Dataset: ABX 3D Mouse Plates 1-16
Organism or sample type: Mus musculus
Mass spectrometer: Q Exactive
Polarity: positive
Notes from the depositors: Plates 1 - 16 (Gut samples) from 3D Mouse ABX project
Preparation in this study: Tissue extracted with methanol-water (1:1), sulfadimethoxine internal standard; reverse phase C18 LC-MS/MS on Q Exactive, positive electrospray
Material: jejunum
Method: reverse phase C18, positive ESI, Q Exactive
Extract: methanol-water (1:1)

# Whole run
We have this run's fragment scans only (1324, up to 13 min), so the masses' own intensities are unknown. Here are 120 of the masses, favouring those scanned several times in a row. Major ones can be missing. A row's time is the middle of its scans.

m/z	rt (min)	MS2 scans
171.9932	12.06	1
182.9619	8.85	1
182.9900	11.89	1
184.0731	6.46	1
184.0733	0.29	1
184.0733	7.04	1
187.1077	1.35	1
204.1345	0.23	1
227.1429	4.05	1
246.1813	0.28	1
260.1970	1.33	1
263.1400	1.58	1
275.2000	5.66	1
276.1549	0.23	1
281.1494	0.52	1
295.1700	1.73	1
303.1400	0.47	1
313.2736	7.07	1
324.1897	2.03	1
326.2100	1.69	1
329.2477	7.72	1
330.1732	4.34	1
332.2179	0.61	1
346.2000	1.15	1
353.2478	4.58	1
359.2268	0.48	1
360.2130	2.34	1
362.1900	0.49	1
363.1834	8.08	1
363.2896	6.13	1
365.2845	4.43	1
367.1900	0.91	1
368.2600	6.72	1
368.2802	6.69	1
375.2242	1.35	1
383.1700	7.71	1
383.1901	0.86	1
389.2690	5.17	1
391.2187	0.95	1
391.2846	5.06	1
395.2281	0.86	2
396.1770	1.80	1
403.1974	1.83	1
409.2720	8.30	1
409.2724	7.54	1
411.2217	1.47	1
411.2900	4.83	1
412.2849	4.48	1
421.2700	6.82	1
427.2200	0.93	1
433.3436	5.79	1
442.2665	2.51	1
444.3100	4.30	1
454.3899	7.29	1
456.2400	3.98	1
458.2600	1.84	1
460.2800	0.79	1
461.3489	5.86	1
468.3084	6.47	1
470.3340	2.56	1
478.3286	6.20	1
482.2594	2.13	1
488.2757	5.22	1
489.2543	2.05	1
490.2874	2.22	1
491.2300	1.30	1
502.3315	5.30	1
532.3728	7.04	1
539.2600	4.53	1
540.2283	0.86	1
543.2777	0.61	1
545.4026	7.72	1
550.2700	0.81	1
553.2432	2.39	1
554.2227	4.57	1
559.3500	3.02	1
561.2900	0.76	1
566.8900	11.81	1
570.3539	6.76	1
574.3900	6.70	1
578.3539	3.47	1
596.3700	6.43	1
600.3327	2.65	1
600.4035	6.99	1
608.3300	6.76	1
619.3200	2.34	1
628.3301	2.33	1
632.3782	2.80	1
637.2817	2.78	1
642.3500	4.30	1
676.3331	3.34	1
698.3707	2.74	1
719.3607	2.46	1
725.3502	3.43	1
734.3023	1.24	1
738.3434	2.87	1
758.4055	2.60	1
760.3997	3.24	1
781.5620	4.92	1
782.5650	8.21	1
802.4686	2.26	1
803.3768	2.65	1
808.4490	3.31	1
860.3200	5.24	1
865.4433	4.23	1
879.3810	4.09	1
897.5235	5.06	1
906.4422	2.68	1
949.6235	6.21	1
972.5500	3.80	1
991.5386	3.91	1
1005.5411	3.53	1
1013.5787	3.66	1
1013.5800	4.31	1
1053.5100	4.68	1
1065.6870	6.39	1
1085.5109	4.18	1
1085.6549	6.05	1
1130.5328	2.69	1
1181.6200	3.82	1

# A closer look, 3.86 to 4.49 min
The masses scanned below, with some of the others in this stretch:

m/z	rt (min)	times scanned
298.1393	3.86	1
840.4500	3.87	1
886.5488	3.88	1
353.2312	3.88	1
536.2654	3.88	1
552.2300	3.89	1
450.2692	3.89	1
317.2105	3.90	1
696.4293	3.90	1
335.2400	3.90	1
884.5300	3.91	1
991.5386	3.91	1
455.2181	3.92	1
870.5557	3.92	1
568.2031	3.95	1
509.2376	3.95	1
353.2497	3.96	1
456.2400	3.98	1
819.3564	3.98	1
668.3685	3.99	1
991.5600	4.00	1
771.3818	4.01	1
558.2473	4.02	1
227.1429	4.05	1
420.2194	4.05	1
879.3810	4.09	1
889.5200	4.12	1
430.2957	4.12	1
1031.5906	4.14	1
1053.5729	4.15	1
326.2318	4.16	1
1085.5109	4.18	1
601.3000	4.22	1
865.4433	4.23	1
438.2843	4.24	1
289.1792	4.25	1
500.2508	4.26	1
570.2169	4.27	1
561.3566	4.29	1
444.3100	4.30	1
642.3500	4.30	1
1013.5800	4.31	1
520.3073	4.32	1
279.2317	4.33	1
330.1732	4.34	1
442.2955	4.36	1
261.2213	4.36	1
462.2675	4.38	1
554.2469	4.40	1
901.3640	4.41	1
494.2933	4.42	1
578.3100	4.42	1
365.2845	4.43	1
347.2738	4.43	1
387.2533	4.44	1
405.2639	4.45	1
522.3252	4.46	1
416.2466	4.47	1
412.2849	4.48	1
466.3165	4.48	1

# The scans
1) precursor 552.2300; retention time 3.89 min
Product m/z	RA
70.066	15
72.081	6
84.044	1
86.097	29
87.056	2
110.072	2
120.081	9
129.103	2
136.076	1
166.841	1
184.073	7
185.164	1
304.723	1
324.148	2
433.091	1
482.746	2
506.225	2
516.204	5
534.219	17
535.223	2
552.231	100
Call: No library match. Candidate ion formulas, none certain: C24H34N5O10+, score 0.47. Losses from the precursor: H2O to 534.219. By mass alone: 120.081 C8H10N+, 110.072 C5H8N3+, 87.056 C3H7N2O+, 86.097 C5H12N+, 72.081 C4H10N+, 70.066 C4H8N+. Possible markers: 120.081 (phenylalanine immonium), 70.066 (proline immonium).

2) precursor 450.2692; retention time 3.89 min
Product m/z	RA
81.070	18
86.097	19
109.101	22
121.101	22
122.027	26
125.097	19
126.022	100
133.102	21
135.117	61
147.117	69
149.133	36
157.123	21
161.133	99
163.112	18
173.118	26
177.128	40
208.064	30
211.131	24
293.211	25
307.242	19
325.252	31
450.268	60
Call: [M+H-2H2O]+ of C25H43NO6S; a weak lead is CC(CC(=O)NCCS(=O)(=O)O)C1CCC2C3C(O)CC4CC(O)CCC4(C)C3CCC12C or something close to it. Class: Steroids and steroid derivatives.
Fragment ions: 81.070: C6H9+; 86.097: C5H12N+; 109.101: C8H13+; 121.101: C9H13+; 122.027: C3H8NO2S+; 125.097: C8H13O+; 126.022: C2H8NO3S+; 133.102: C10H13+; 135.117: C10H15+; 147.117: C11H15+; 149.133: C11H17+; 157.123: C9H17O2+; 161.133: C12H17+; 163.112: C11H15O+; 173.118: C9H17O3+; 177.128: C12H17O+; 208.064: C7H14NO4S+; 293.211: C18H29O3+ (C7H11NOS lost); 307.242: C23H31+; 325.252: C23H33O+ (C2H7NO3S lost); 450.268: C25H40NO4S+ (precursor)

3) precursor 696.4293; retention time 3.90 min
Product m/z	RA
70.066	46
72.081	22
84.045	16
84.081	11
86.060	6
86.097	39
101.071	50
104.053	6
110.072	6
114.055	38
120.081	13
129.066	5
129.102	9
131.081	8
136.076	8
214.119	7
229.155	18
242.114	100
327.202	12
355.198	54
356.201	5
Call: Tentative composition C33H58N7O9+.
Fragment ions: 70.066: C4H8N+; 72.081: C4H10N+; 84.045: C4H6NO+; 84.081: C5H10N+; 86.060: C4H8NO+; 86.097: C5H12N+; 101.071: C4H9N2O+; 110.072: C5H8N3+; 114.055: C5H8NO2+; 120.081: C8H10N+; 129.066: C5H9N2O2+; 131.081: C5H11N2O2+; 136.076: C8H10NO+; 214.119: C9H16N3O3+; 229.155: C11H21N2O3+; 242.114: C10H16N3O4+; 355.198: C16H27N4O5+

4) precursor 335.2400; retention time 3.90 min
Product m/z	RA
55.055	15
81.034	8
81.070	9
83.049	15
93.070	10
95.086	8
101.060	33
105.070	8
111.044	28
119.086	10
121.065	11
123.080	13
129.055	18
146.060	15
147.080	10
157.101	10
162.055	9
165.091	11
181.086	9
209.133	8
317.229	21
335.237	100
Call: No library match. Formula: undetermined. By mass alone: 129.055 C6H9O3+, 123.080 C8H11O+, 121.065 C8H9O+, 119.086 C9H11+, 111.044 C6H7O2+, 105.070 C8H9+, 101.060 C5H9O2+, 95.086 C7H11+, 93.070 C7H9+, 83.049 C5H7O+, 81.070 C6H9+, 81.034 C5H5O+, 55.055 C4H7+.

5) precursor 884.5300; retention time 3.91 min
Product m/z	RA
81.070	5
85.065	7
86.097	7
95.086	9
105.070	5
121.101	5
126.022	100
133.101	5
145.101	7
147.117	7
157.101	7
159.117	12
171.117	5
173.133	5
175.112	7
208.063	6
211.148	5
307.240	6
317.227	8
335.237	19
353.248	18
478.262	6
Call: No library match. Formula: undetermined. By mass alone: 173.133 C13H17+, 159.117 C12H15+, 157.101 C12H13+, 147.117 C11H15+, 145.101 C11H13+, 133.101 C10H13+, 105.070 C8H9+, 95.086 C7H11+, 86.097 C5H12N+, 85.065 C5H9O+, 81.070 C6H9+.

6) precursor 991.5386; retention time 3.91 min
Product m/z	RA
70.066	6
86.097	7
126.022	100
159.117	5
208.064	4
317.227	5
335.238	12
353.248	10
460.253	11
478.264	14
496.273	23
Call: Tentative composition C52H83N2O12S2+.
Fragment ions: 70.066: C4H8N+; 86.097: C5H12N+; 126.022: C2H8NO3S+; 159.117: C12H15+; 208.064: C7H14NO4S+; 460.253: C26H38NO4S+; 496.273: C26H42NO6S+

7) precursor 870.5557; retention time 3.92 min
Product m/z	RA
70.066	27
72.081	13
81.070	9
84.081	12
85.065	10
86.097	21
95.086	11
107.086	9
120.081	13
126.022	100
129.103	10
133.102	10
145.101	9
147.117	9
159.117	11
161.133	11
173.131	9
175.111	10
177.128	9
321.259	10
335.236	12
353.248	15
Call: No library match. Formula: undetermined. By mass alone: 161.133 C12H17+, 159.117 C12H15+, 147.117 C11H15+, 145.101 C11H13+, 133.102 C10H13+, 120.081 C8H10N+, 107.086 C8H11+, 95.086 C7H11+, 86.097 C5H12N+, 85.065 C5H9O+, 84.081 C5H10N+, 81.070 C6H9+, 72.081 C4H10N+, 70.066 C4H8N+. Possible markers: 86.097 (leucine or isoleucine immonium), 70.066 (proline immonium).

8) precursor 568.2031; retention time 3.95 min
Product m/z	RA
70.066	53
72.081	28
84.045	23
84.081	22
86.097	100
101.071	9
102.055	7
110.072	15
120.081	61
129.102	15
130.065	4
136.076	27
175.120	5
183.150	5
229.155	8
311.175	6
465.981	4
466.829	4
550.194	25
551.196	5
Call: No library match. Formula: undetermined. Losses from the precursor: H2O to 550.194. By mass alone: 136.076 C8H10NO+, 120.081 C8H10N+, 110.072 C5H8N3+, 102.055 C4H8NO2+, 101.071 C4H9N2O+, 86.097 C5H12N+, 84.081 C5H10N+, 84.045 C4H6NO+, 72.081 C4H10N+, 70.066 C4H8N+. Possible markers: 136.076 (tyrosine immonium), 120.081 (phenylalanine immonium), 86.097 (leucine or isoleucine immonium).

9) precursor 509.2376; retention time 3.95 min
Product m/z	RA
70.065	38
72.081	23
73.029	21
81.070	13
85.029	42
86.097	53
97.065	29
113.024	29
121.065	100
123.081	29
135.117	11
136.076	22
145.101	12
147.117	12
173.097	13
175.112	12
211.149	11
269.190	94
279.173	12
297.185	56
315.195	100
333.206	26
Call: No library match. Formula: undetermined. Losses from the precursor: C6H8O6 to 333.206. By mass alone: 147.117 C11H15+, 145.101 C11H13+, 136.076 C8H10NO+, 135.117 C10H15+, 123.081 C8H11O+, 121.065 C8H9O+, 113.024 C5H5O3+, 97.065 C6H9O+, 86.097 C5H12N+, 85.029 C4H5O2+, 81.070 C6H9+, 73.029 C3H5O2+, 72.081 C4H10N+, 70.065 C4H8N+. Possible markers: 136.076 (tyrosine immonium), 86.097 (leucine or isoleucine immonium), 70.065 (proline immonium).

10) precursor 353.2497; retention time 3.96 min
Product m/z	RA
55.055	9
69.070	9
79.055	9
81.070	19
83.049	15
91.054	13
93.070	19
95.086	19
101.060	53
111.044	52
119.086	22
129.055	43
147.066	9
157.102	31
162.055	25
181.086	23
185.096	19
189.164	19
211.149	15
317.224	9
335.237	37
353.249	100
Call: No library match. Formula: undetermined. By mass alone: 157.102 C12H13+, 147.066 C6H11O4+, 129.055 C6H9O3+, 119.086 C9H11+, 111.044 C6H7O2+, 101.060 C5H9O2+, 95.086 C7H11+, 93.070 C7H9+, 91.054 C7H7+, 83.049 C5H7O+, 81.070 C6H9+, 79.055 C6H7+, 69.070 C5H9+, 55.055 C4H7+. Possible markers: 91.054 (benzyl or tropylium).

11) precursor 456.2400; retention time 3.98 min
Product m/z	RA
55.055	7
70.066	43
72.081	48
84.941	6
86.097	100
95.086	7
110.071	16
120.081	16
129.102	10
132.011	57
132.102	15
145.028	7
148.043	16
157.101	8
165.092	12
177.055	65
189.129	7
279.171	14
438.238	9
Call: Tentative composition C21H39NNaO6S+. This ion alone may not settle the call.
Fragment ions: 55.055: C4H7+; 70.066: C4H8N+; 72.081: C4H10N+; 86.097: C5H12N+; 95.086: C7H11+; 120.081: C8H10N+; 132.011: C4H6NO2S+; 132.102: C6H14NO2+; 145.028: C9H5O2+; 148.043: C5H10NO2S+; 157.101: C12H13+; 165.092: C10H13O2+; 177.055: C10H9O3+

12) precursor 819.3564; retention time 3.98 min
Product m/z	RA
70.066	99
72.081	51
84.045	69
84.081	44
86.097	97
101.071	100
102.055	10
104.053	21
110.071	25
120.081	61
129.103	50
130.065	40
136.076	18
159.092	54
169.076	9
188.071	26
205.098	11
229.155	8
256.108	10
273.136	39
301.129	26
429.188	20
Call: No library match. Formula: undetermined. By mass alone: 159.092 C10H11N2+, 136.076 C8H10NO+, 130.065 C9H8N+, 120.081 C8H10N+, 110.071 C5H8N3+, 102.055 C4H8NO2+, 101.071 C4H9N2O+, 86.097 C5H12N+, 84.081 C5H10N+, 84.045 C4H6NO+, 72.081 C4H10N+, 70.066 C4H8N+. Possible markers: 159.092 (tryptophan immonium), 136.076 (tyrosine immonium), 130.065 (indole methylene).

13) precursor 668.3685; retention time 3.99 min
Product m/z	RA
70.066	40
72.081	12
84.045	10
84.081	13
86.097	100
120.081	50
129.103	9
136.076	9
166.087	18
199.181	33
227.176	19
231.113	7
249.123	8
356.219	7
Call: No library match. Formula: undetermined. By mass alone: 166.087 C9H12NO2+, 136.076 C8H10NO+, 120.081 C8H10N+, 86.097 C5H12N+, 84.081 C5H10N+, 84.045 C4H6NO+, 72.081 C4H10N+, 70.066 C4H8N+. Possible markers: 120.081 (phenylalanine immonium), 86.097 (leucine or isoleucine immonium), 70.066 (proline immonium).

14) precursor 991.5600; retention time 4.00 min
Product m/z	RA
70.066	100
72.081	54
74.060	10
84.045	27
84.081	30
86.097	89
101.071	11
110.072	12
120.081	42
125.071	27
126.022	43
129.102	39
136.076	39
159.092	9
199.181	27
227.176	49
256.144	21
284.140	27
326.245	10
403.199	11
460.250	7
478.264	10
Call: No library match. Formula: undetermined. By mass alone: 159.092 C10H11N2+, 136.076 C8H10NO+, 125.071 C6H9N2O+, 120.081 C8H10N+, 110.072 C5H8N3+, 101.071 C4H9N2O+, 86.097 C5H12N+, 84.081 C5H10N+, 84.045 C4H6NO+, 74.060 C3H8NO+, 72.081 C4H10N+, 70.066 C4H8N+. Possible markers: 136.076 (tyrosine immonium), 120.081 (phenylalanine immonium), 86.097 (leucine or isoleucine immonium).

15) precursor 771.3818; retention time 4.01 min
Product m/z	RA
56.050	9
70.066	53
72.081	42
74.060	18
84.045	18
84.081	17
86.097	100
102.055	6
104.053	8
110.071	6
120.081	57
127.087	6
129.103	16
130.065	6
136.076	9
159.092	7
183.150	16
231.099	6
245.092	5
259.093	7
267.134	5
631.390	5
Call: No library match. Formula: undetermined. By mass alone: 159.092 C10H11N2+, 136.076 C8H10NO+, 130.065 C9H8N+, 127.087 C6H11N2O+, 120.081 C8H10N+, 110.071 C5H8N3+, 102.055 C4H8NO2+, 86.097 C5H12N+, 84.081 C5H10N+, 84.045 C4H6NO+, 74.060 C3H8NO+, 72.081 C4H10N+, 70.066 C4H8N+, 56.050 C3H6N+. Possible markers: 120.081 (phenylalanine immonium), 86.097 (leucine or isoleucine immonium), 84.081 (lysine or pipecolate immonium).

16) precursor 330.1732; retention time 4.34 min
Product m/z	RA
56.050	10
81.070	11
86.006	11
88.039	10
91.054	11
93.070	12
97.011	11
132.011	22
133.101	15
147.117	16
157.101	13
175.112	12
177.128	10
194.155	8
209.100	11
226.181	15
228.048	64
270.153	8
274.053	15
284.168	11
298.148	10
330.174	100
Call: Tentative composition C16H28NO4S+.
Structure candidates for C16H27NO4S [M+H]+, most likely first: COC(=O)CCCCCCC=CCCC1NC(C(=O)O)CS1 (in silico) 0.11; other 0.89
Fragment ions: 56.050: C3H6N+; 81.070: C6H9+; 86.006: C3H4NS+; 88.039: C3H6NO2+; 91.054: C7H7+; 93.070: C7H9+; 97.011: C5H5S+; 132.011: C4H6NO2S+ (C12H22O2 lost); 133.101: C10H13+ (C6H15NO4S lost); 147.117: C11H15+ (C5H13NO4S lost); 157.101: C12H13+; 175.112: C12H15O+; 177.128: C12H17O+ (C4H11NO3S lost); 194.155: C12H20NO+ (C4H8O3S lost); 209.100: C12H17OS+ (C4H11NO3 lost); 226.181: C13H24NO2+ (C3H4O2S lost); 270.153: C14H24NO2S+ (C2H4O2 lost); 284.168: C15H26NO2S+ (CH2O2 lost); 298.148: C15H24NO3S+ (CH4O lost); 330.174: C16H28NO4S+ (precursor)

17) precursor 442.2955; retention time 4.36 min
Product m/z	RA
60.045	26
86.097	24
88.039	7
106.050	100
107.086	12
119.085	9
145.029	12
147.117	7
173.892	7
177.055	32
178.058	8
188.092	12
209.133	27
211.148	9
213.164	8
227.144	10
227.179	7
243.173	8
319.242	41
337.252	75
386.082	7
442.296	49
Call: Tentative composition C27H40NO4+.
Fragment ions: 60.045: C2H6NO+; 86.097: C5H12N+; 88.039: C3H6NO2+; 106.050: C3H8NO3+; 107.086: C8H11+; 119.085: C9H11+; 145.029: C9H5O2+; 147.117: C11H15+; 177.055: C10H9O3+; 188.092: C8H14NO4+; 209.133: C16H17+; 211.148: C16H19+; 213.164: C16H21+; 227.144: C16H19O+; 319.242: C24H31+ (C3H9NO4 lost); 337.252: C24H33O+ (C3H7NO3 lost); 442.296: C27H40NO4+ (precursor)

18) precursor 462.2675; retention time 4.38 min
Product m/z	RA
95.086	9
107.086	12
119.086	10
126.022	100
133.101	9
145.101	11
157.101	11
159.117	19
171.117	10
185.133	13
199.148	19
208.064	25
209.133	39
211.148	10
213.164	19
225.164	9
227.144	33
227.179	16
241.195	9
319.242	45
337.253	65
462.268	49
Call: Tentative composition C26H40NO4S+.
Fragment ions: 95.086: C7H11+; 107.086: C8H11+; 119.086: C9H11+; 126.022: C2H8NO3S+; 133.101: C10H13+; 145.101: C11H13+; 157.101: C12H13+; 159.117: C12H15+; 171.117: C13H15+; 185.133: C14H17+; 199.148: C15H19+; 208.064: C7H14NO4S+; 209.133: C16H17+; 211.148: C16H19+; 213.164: C16H21+; 225.164: C17H21+; 227.144: C16H19O+; 227.179: C17H23+; 241.195: C18H25+; 319.242: C24H31+; 337.253: C24H33O+ (C2H7NO3S lost); 462.268: C26H40NO4S+ (precursor)

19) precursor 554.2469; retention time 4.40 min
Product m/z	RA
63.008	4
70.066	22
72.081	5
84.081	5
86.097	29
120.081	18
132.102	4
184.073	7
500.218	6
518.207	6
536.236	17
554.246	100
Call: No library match. Candidate ion formulas, none certain: C27H37N3NaO8+, score 0.62. Top candidate: [M+Na]+ of C27H37N3O8. Assuming C27H37N3NaO8+: fragment formulas: 536.236 C27H35N3NaO7+, 132.102 C6H14NO2+, 120.081 C8H10N+, 86.097 C5H12N+, 84.081 C5H10N+, 72.081 C4H10N+, 70.066 C4H8N+, 63.008 CH3O3+. Losses from the precursor: H2O to 536.236.

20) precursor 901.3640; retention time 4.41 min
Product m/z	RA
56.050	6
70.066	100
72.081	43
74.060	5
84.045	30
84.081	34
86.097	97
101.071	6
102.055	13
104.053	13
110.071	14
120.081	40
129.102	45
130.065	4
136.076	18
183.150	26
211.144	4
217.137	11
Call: Tentative composition C48H54N4NaO12+. This ion alone may not settle the call.
Fragment ions: 56.050: C3H6N+; 70.066: C4H8N+; 72.081: C4H10N+; 74.060: C3H8NO+; 84.045: C4H6NO+; 84.081: C5H10N+; 86.097: C5H12N+; 101.071: C4H9N2O+; 102.055: C4H8NO2+; 110.071: C5H8N3+; 120.081: C8H10N+; 130.065: C9H8N+; 136.076: C8H10NO+; 183.150: C10H19N2O+; 211.144: C11H19N2O2+

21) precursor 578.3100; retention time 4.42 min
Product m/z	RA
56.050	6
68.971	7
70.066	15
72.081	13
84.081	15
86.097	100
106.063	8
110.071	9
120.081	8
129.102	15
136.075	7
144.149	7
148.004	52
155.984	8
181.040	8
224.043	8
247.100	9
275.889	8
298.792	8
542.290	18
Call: Tentative composition C29H49NNaO7S+. A better scan would help confirm this.
Fragment ions: 56.050: C3H6N+; 70.066: C4H8N+; 72.081: C4H10N+; 84.081: C5H10N+; 86.097: C5H12N+; 106.063: C5H9NNa+; 120.081: C8H10N+; 136.075: C8H10NO+; 148.004: C2H7NNaO3S+; 247.100: C11H19O4S+

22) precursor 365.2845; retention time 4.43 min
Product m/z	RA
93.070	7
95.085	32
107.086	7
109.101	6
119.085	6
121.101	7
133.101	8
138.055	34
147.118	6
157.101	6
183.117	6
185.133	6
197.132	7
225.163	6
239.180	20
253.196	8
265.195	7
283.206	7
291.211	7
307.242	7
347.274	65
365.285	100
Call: Tentative composition C26H37O+. A better scan would help confirm this.
Structure candidates for C26H36O [M+H]+, most likely first: Cc1ccc(CC2CCC3C2CCC2C3CC=C3CC(O)CCC32C)cc1 0.09; C=CC(=CC=CC)C1=CCC2C3CC=C4CC(O)CCC4(C)C3CCC12C 0.05; C=CC=CC(=CC)C1=CCC2C3CC=C4CC(O)CCC4(C)C3CCC12C 0.04; other 0.82
Fragment ions: 93.070: C7H9+; 95.085: C7H11+; 107.086: C8H11+; 109.101: C8H13+; 119.085: C9H11+; 121.101: C9H13+; 133.101: C10H13+; 147.118: C11H15+; 157.101: C12H13+; 183.117: C14H15+ (C12H22O lost); 185.133: C14H17+ (C12H20O lost); 197.132: C15H17+ (C11H20O lost); 225.163: C17H21+ (C9H16O lost); 239.180: C18H23+ (C8H14O lost); 253.196: C19H25+ (C7H12O lost); 265.195: C20H25+ (C6H12O lost); 283.206: C20H27O+ (C6H10 lost); 291.211: C22H27+ (C4H10O lost); 307.242: C23H31+ (C3H6O lost); 347.274: C26H35+ (H2O lost); 365.285: C26H37O+ (precursor)

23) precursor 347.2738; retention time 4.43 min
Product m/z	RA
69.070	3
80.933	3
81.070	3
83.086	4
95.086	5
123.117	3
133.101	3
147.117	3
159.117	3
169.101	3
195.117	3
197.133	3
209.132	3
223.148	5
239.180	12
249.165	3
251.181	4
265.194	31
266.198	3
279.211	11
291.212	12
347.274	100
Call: Tentative composition C26H35+. A better scan would help confirm this.
Fragment ions: 69.070: C5H9+; 81.070: C6H9+; 83.086: C6H11+; 95.086: C7H11+; 123.117: C9H15+; 133.101: C10H13+; 147.117: C11H15+; 159.117: C12H15+ (C14H20 lost); 169.101: C13H13+ (C13H22 lost); 195.117: C15H15+ (C11H20 lost); 197.133: C15H17+ (C11H18 lost); 209.132: C16H17+ (C10H18 lost); 223.148: C17H19+ (C9H16 lost); 239.180: C18H23+ (C8H12 lost); 249.165: C19H21+ (C7H14 lost); 251.181: C19H23+ (C7H12 lost); 265.194: C20H25+ (C6H10 lost); 279.211: C21H27+ (C5H8 lost); 291.212: C22H27+ (C4H8 lost); 347.274: C26H35+ (precursor)

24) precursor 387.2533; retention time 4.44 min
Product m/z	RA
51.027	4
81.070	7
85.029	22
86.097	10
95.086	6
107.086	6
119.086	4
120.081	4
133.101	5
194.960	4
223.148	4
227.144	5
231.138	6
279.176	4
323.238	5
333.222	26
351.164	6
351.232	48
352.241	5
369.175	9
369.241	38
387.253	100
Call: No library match. Formula: undetermined. Losses from the precursor: 2 H2O to 351.232, 3 H2O to 333.222, CH2O2 + H2O to 323.238. By mass alone: 133.101 C10H13+, 120.081 C8H10N+, 119.086 C9H11+, 107.086 C8H11+, 95.086 C7H11+, 86.097 C5H12N+, 85.029 C4H5O2+, 81.070 C6H9+. Possible markers: 86.097 (leucine or isoleucine immonium).

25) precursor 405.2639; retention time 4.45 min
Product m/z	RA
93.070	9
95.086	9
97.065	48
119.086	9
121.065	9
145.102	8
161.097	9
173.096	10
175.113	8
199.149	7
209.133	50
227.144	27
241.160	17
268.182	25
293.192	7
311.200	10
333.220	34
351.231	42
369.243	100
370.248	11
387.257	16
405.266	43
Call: [M+H]+ of C24H36O5; a weak lead is 7alpha,12alpha-dihydroxy-3-oxochol-4-en-24-oate, CC(CCC(=O)O)C1CCC2C3C(O)CC4=CC(=O)CCC4(C)C3CC(O)C12C or something close to it.
Structure candidates for C24H36O5 [M+H]+, most likely first: 7alpha,12alpha-dihydroxy-3-oxochol-4-en-24-oate, CC(CCC(=O)O)C1CCC2C3C(O)CC4=CC(=O)CCC4(C)C3CC(O)C12C 0.36; 3alpha,12alpha-Dihydroxy-6-oxo-5beta-chol-7-en-24-oic Acid, CC(CCC(=O)O)C1CCC2C3=CC(=O)C4CC(O)CCC4(C)C3CC(O)C21C 0.12; other 0.52
Fragment ions: 93.070: C7H9+; 95.086: C7H11+; 97.065: C6H9O+; 119.086: C9H11+; 121.065: C8H9O+; 145.102: C11H13+; 161.097: C11H13O+; 173.096: C12H13O+; 175.113: C12H15O+; 199.149: C15H19+; 209.133: C16H17+; 227.144: C16H19O+ (C8H18O4 lost); 241.160: C17H21O+ (C7H16O4 lost); 268.182: C19H24O+•; 351.231: C24H31O2+ (3 H2O lost); 369.243: C24H33O3+ (2 H2O lost); 405.266: C24H37O5+ (precursor)

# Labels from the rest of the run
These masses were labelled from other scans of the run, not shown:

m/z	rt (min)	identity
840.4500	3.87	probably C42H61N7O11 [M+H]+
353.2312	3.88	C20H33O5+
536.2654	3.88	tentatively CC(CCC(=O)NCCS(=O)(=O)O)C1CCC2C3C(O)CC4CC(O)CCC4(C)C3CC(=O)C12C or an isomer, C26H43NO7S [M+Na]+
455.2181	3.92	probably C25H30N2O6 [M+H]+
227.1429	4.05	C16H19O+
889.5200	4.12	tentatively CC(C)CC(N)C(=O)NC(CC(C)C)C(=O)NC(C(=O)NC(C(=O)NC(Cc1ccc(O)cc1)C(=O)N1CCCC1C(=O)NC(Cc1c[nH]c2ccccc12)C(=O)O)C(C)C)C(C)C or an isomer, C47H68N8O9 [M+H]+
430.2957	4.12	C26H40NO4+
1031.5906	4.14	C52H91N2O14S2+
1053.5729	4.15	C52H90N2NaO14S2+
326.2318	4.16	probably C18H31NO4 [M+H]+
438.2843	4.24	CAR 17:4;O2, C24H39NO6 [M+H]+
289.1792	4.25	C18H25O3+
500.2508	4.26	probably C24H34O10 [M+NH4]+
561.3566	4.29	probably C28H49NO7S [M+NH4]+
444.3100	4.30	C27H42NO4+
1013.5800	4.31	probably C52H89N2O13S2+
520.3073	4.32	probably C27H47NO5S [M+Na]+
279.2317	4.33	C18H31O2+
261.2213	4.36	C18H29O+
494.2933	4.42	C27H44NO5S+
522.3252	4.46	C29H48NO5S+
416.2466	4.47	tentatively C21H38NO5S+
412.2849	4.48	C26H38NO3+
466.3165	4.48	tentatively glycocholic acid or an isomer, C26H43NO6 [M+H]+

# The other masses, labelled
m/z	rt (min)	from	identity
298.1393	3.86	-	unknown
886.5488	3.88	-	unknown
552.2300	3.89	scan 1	unknown
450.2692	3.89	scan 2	tentatively CC(CC(=O)NCCS(=O)(=O)O)C1CCC2C3C(O)CC4CC(O)CCC4(C)C3CCC12C or an isomer, C25H43NO6S [M+H-2H2O]+
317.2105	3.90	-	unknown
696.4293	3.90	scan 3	tentatively C33H58N7O9+
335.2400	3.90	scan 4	unknown
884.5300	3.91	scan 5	unknown
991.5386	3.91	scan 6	tentatively C52H83N2O12S2+
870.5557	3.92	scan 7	unknown
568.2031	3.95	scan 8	unknown
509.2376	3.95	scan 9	unknown
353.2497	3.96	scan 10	unknown
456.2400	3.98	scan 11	tentatively C21H39NNaO6S+
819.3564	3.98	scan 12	unknown
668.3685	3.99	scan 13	unknown
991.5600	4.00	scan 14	unknown
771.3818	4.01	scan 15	unknown
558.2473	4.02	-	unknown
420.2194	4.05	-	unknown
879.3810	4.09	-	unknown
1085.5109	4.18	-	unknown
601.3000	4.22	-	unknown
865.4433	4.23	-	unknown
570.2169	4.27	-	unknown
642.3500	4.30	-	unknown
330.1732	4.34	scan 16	tentatively C16H28NO4S+
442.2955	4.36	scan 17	tentatively C27H40NO4+
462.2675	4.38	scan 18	tentatively C26H40NO4S+
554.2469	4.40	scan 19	unknown
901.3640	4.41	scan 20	tentatively C48H54N4NaO12+
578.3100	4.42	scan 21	tentatively C29H49NNaO7S+
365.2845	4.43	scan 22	tentatively C26H37O+
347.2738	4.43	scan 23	tentatively C26H35+
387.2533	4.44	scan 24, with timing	probably [M+H-H2O]+ of the molecule that gives 405.2639 (C24H36O5)
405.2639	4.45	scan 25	tentatively 7alpha,12alpha-dihydroxy-3-oxochol-4-en-24-oate or an isomer, C24H36O5 [M+H]+

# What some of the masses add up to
- At 4.45 min, 2 masses probably come from one molecule, tentatively 7alpha,12alpha-dihydroxy-3-oxochol-4-en-24-oate or an isomer (C24H36O5): 405.2639 [M+H]+ and 387.2533 [M+H-H2O]+.